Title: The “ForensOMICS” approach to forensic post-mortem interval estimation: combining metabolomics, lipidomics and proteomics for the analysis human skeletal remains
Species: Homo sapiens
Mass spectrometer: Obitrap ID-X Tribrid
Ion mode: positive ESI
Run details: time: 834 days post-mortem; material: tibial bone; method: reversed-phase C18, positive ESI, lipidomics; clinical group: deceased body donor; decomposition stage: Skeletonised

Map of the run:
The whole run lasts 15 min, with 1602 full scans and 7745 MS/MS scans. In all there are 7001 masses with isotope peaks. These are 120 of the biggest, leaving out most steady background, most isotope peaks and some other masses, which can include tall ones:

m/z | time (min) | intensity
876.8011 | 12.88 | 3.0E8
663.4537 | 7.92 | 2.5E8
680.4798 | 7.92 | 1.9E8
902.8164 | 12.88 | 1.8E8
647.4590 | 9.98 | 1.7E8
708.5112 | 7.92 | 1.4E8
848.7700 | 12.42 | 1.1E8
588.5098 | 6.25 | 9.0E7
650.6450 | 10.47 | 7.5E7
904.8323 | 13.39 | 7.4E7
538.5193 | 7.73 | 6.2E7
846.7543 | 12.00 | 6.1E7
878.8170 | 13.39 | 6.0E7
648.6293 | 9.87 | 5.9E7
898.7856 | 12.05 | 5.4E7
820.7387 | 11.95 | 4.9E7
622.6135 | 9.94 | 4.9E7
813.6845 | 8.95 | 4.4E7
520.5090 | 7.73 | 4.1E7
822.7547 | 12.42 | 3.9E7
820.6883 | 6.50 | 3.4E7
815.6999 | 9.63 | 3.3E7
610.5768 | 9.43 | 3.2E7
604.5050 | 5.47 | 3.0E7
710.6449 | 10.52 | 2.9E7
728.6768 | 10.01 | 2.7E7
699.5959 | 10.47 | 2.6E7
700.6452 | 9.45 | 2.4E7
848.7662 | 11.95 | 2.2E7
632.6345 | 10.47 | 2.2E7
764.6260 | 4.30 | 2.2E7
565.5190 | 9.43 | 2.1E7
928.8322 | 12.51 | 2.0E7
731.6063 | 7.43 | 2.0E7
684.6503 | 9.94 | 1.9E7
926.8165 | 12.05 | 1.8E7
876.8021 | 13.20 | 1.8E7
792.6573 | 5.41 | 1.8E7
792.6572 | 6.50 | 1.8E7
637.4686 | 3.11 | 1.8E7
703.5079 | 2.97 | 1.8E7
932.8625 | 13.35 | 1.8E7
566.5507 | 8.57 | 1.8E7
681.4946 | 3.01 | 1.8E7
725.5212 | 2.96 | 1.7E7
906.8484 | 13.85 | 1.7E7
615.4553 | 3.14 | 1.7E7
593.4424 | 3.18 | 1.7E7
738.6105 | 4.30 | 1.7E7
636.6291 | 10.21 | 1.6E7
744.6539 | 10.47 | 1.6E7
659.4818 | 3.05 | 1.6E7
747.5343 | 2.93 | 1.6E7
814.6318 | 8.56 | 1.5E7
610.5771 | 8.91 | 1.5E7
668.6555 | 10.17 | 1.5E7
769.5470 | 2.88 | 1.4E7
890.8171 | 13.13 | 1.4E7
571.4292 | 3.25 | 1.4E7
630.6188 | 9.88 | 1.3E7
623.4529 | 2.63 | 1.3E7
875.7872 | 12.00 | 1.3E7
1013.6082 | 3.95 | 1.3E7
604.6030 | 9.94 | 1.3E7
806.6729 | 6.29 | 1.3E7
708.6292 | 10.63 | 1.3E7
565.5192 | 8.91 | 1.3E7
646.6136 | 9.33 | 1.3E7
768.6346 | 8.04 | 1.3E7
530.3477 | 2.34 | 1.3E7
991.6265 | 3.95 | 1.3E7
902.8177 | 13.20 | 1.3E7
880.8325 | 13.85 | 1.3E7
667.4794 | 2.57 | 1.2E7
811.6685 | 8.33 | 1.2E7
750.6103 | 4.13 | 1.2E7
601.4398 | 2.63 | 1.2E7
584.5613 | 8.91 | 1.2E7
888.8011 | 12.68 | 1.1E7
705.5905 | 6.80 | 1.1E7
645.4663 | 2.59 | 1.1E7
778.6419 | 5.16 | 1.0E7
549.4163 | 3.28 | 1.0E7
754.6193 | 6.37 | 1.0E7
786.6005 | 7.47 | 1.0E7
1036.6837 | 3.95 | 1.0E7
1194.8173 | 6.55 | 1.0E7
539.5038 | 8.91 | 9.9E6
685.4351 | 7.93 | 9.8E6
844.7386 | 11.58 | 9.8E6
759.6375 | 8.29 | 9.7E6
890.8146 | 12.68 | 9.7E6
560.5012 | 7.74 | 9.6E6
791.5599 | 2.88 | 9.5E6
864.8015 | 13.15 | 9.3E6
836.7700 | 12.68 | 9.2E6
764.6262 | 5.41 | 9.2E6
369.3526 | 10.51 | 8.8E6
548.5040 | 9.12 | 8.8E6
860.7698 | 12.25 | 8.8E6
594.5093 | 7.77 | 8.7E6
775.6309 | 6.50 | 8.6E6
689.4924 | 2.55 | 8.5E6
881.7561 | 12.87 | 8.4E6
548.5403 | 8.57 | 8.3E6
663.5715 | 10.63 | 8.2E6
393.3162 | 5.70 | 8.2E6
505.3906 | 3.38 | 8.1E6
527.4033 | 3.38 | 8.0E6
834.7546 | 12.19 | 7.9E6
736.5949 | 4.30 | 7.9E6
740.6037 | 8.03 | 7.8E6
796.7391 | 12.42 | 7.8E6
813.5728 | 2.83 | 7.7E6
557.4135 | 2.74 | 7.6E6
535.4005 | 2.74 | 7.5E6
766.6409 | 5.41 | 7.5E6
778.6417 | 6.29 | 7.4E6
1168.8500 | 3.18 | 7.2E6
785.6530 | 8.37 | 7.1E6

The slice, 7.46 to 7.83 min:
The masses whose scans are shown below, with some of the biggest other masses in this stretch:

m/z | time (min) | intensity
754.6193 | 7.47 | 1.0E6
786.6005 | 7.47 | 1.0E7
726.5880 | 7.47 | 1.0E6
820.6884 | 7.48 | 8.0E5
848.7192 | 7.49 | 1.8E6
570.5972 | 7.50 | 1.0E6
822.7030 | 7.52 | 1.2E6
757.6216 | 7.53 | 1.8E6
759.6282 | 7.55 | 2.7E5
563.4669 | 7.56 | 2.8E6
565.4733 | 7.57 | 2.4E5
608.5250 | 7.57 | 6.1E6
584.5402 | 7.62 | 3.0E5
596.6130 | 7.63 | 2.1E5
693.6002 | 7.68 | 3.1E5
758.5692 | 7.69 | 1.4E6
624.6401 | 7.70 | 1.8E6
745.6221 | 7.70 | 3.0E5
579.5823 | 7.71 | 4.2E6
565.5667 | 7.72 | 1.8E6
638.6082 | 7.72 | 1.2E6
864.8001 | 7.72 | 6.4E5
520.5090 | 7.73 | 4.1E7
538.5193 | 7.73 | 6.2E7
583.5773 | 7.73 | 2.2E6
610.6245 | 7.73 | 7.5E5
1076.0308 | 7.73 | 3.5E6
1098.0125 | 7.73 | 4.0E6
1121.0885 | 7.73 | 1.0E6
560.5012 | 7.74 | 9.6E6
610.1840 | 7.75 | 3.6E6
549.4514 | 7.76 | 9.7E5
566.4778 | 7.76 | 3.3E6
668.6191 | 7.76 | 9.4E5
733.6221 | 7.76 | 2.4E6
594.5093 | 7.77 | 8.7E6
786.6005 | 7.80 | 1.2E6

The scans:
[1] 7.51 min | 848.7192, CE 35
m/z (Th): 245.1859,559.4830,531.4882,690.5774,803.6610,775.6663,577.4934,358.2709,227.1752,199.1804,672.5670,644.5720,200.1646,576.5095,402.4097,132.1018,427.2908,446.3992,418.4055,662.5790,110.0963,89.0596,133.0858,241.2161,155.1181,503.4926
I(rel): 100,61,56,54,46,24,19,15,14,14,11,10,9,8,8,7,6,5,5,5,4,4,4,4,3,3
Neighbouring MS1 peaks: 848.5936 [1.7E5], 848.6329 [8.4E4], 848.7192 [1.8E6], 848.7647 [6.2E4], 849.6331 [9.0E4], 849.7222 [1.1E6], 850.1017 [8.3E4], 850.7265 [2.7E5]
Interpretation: Mass differences fit C2H7N to 803.6610. By mass alone: 132.1018 C6H14NO2+. Formula: undetermined. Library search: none.

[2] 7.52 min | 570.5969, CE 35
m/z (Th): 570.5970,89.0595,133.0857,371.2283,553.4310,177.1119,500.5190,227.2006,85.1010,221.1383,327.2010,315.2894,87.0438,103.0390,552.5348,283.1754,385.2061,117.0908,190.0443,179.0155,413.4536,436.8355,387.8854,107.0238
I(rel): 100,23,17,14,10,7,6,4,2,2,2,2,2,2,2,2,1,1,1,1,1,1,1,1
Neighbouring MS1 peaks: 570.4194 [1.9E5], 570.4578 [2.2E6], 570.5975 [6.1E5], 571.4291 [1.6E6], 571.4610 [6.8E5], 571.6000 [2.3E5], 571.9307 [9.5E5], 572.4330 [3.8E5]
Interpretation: By mass alone: 117.0908 C6H13O2+, 103.0390 C4H7O3+, 89.0595 C4H9O2+, 87.0438 C4H7O2+, 85.1010 C6H13+. Formula: undetermined. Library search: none. The spectrum may be mixed.

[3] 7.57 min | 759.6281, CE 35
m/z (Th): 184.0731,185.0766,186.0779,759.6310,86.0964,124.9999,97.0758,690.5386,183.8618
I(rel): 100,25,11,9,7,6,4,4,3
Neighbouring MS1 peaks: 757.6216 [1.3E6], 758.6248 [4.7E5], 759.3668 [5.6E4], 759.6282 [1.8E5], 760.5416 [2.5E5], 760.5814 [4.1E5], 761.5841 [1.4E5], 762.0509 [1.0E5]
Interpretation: Probably SM 38:2;O2, C43H85N2O6P, as [M+H]+. What was isolated is the M+2 isotope of that ion. Estimated probability 0.86.

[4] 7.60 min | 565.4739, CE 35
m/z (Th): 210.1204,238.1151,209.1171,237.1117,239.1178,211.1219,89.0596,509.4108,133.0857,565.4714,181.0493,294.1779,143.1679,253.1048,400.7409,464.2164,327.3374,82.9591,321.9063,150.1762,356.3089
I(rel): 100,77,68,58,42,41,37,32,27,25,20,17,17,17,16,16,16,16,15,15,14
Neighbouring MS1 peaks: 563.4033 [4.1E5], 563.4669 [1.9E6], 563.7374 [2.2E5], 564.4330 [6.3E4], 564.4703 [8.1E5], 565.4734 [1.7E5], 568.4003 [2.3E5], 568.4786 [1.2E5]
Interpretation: Best ion formula, uncertain: C35H63O5+. What was isolated is the M+2 isotope of that ion.

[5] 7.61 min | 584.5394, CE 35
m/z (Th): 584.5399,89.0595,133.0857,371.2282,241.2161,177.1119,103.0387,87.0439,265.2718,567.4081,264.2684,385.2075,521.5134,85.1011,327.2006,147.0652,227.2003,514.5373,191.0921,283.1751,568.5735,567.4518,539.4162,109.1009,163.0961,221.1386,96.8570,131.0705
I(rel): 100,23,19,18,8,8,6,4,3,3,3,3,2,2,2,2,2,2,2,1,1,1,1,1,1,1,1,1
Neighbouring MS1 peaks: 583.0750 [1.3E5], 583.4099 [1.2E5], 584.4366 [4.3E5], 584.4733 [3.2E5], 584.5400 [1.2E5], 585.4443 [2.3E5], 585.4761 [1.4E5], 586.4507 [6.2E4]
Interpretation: Best ion formula, uncertain: C37H71NNaO2+. This ion alone may not settle the call. Estimated probability 0.66. The spectrum may be mixed.
Peak assignments: 584.5399 precursor | 264.2684 C18H34N+ | 241.2161 C15H29O2+ | 227.2003 C14H27O2+ | 109.1009 C8H13+ | 87.0439 C4H7O2+ | 85.1011 C6H13+

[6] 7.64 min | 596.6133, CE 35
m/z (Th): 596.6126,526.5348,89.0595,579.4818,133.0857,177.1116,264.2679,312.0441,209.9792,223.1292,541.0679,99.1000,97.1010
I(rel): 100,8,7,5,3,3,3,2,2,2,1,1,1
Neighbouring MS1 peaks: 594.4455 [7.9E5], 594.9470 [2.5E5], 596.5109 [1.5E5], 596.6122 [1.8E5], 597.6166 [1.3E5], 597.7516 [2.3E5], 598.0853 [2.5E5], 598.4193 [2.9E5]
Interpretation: By mass alone: 97.1010 C7H13+, 89.0595 C4H9O2+. Formula: undetermined. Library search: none.

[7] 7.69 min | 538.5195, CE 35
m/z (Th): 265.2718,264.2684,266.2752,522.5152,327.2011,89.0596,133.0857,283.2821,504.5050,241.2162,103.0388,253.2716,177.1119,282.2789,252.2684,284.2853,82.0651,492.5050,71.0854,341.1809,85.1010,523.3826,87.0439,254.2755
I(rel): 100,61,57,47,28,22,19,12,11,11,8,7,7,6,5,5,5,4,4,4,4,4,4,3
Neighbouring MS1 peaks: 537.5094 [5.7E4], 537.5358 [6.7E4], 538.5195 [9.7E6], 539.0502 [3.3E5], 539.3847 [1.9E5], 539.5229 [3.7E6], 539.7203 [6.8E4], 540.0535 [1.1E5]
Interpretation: [M+H]+ of Cer 18:1;O2/16:0, C34H67NO3 (rule-based lipid annotation).
Peak assignments: 282.2789 C18H36NO+ | 264.2684 C18H34N+ | 252.2684 C17H34N+ | 241.2162 C15H29O2+ | 103.0388 C4H7O3+ | 82.0651 C5H8N+ | 71.0854 C5H11+

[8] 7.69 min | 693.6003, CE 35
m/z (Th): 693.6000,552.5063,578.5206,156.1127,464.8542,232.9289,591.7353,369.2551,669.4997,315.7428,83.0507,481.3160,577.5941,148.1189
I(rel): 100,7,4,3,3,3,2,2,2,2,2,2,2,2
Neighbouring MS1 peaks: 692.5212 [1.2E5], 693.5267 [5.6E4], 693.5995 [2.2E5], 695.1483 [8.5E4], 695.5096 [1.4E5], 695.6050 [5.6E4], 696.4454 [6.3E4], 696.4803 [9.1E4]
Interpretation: Reads as inorganic or metal-containing ion. Estimated probability 0.65.

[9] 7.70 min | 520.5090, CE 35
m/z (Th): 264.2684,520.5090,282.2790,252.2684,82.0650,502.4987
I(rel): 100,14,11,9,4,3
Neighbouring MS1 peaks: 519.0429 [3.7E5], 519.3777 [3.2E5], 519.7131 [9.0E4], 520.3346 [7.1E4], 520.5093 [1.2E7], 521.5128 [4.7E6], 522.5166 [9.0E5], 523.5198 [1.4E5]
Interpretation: Comes out with scan 7, and the two masses fit one molecule, C34H67NO3, as [M+H]+ there and [M+H-H2O]+ here. The ion is then C34H66NO2+.
Peak assignments: 520.5090 precursor | 282.2790 C18H36NO+ | 264.2684 C18H34N+ | 252.2684 C17H34N+

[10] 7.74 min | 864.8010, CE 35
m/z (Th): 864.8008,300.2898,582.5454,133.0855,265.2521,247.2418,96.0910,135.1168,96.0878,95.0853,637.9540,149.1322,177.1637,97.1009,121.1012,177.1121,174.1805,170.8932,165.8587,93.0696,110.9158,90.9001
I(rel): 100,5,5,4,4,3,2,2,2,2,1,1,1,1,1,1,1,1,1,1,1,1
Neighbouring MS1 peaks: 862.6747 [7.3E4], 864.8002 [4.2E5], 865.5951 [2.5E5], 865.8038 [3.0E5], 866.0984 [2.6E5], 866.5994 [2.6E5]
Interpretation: Best ion formula, uncertain: C54H106NO6+. Estimated probability 0.74.
Peak assignments: 864.8008 precursor | 582.5454 C36H72NO4+ | 300.2898 C18H38NO2+ | 265.2521 C18H33O+ | 247.2418 C18H31+ | 177.1637 C13H21+ | 149.1322 C11H17+ | 135.1168 C10H15+ | 121.1012 C9H13+ | 97.1009 C7H13+ | 95.0853 C7H11+ | 93.0696 C7H9+

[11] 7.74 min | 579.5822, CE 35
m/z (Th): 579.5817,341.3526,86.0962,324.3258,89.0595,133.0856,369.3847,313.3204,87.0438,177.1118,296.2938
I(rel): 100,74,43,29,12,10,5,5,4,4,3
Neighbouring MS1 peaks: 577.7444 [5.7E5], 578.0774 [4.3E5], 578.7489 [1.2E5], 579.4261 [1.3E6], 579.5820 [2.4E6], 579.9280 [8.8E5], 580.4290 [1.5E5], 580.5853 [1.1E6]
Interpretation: C37H75N2O2+; most likely C37H74N2O2 as [M+H]+. No structure assigned. Estimated probability 0.94. Likely class: Fatty Acyls.
Candidates for C37H74N2O2 [M+H]+, with the chance of each: CCCCCCCCCCCCCCCC(=O)NCCCCCNC(=O)CCCCCCCCCCCCCCC (in silico), p=0.19 | none of these, p=0.81
Peak assignments: 579.5817 precursor | 369.3847 C23H49N2O+ | 341.3526 C21H45N2O+ | 324.3258 C21H42NO+ | 313.3204 C19H41N2O+ | 87.0438 C4H7O2+ | 86.0962 C5H12N+

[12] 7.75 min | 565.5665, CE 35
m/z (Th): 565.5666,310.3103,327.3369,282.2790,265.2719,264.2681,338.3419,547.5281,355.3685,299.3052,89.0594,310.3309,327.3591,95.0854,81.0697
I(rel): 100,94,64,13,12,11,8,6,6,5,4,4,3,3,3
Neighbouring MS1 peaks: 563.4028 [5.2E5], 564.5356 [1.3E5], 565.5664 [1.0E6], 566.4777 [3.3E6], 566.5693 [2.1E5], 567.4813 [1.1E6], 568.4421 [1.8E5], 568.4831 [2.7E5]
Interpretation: C36H73N2O2+; most likely C36H72N2O2 as [M+H]+. No structure assigned. Estimated probability 0.99.
Candidates for C36H72N2O2 [M+H]+, with the chance of each: N-[4-(hexadecanoylamino)butyl]hexadecanamide, CCCCCCCCCCCCCCCC(=O)NCCCCNC(=O)CCCCCCCCCCCCCCC, p=0.45 | N-[2-(hexadecanoylamino)ethyl]octadecanamide, CCCCCCCCCCCCCCCCCC(=O)NCCNC(=O)CCCCCCCCCCCCCCC, p=0.05 | none of these, p=0.50
Peak assignments: 565.5666 precursor | 355.3685 C22H47N2O+ | 338.3419 C22H44NO+ | 327.3369 C20H43N2O+ | 310.3103 C20H40NO+ | 299.3052 C18H39N2O+ | 282.2790 C18H36NO+ | 264.2681 C18H34N+

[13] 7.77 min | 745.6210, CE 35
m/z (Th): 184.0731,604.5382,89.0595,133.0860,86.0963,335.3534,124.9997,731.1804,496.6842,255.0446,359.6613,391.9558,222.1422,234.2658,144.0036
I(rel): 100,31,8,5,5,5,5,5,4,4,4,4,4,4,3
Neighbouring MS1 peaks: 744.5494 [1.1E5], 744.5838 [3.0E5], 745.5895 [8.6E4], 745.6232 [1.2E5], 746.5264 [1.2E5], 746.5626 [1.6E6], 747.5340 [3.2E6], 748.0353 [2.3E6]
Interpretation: C42H86N2O6P+; most likely C42H85N2O6P as [M+H]+. No structure assigned. Estimated probability 0.95.
Peak assignments: 184.0731 C5H15NO4P+ | 124.9997 C2H6O4P+ | 86.0963 C5H12N+

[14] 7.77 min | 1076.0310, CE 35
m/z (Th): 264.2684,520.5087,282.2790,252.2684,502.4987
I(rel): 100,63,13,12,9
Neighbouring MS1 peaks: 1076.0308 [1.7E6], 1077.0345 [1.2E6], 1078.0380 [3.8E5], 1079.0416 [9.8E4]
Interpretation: Comes out with scan 7, and the two masses fit one molecule, C34H67NO3, as [M+H]+ there and [2M+H]+ here. So this ion is probably C68H135N2O6+.
Peak assignments: 502.4987 C34H64NO+ | 282.2790 C18H36NO+ | 264.2684 C18H34N+ | 252.2684 C17H34N+

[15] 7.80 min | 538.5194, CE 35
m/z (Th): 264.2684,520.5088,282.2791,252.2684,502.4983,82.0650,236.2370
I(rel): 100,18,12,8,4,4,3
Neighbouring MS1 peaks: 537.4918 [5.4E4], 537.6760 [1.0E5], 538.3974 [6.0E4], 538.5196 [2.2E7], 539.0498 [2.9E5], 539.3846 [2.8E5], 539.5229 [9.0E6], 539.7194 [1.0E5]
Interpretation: [M+H]+ of Cer 18:1;O2/16:0, C34H67NO3 (rule-based lipid annotation).
Peak assignments: 520.5088 C34H66NO2+ loss of H2O | 282.2791 C18H36NO+ | 264.2684 C18H34N+ | 252.2684 C17H34N+

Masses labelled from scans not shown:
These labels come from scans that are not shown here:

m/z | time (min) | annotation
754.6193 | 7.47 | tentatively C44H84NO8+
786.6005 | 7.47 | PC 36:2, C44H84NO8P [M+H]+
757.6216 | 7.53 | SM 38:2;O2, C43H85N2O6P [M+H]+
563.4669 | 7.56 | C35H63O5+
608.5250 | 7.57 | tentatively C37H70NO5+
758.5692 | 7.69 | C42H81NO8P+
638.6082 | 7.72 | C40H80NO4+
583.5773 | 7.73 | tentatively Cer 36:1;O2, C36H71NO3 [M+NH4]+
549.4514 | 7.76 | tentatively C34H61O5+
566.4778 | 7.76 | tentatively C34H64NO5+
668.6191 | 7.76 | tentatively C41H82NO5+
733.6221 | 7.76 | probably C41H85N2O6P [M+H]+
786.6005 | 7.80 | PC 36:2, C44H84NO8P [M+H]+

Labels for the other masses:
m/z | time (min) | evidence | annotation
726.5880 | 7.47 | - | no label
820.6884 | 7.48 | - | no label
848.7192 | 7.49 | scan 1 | no label
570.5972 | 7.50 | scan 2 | no label
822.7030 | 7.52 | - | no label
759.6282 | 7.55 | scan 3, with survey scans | probably an isotope peak of 757.6216
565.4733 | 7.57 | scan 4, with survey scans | probably an isotope peak of 563.4669
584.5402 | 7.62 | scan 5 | tentatively C37H71NNaO2+ (the spectrum may be mixed)
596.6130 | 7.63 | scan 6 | no label
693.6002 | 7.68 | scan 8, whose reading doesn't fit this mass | no label
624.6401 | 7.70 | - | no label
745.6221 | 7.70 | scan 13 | probably C42H85N2O6P [M+H]+
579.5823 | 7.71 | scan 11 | probably C37H74N2O2 [M+H]+
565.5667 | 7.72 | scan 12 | probably C36H72N2O2 [M+H]+
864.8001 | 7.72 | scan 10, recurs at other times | tentatively C54H106NO6+ (perhaps background, or a peak's tail)
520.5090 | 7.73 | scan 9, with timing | probably [M+H-H2O]+ of the molecule that gives 538.5193 (Cer 18:1;O2/16:0)
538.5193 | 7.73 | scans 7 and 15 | Cer 18:1;O2/16:0, C34H67NO3 [M+H]+
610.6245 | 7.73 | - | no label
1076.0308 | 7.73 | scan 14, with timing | probably [2M+H]+ of the molecule that gives 538.5193 (Cer 18:1;O2/16:0)
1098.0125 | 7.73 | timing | probably [2M+Na]+ of the molecule that gives 538.5193 (Cer 18:1;O2/16:0)
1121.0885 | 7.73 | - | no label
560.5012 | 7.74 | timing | probably [M+Na]+ of the molecule that gives 538.5193 (Cer 18:1;O2/16:0)
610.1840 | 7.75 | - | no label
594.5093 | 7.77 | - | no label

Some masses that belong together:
- At 7.73 min, 5 masses probably come from one molecule, Cer 18:1;O2/16:0 (C34H67NO3): 538.5193 [M+H]+, 560.5012 [M+Na]+, 520.5090 [M+H-H2O]+, 1076.0308 [2M+H]+ and 1098.0125 [2M+Na]+.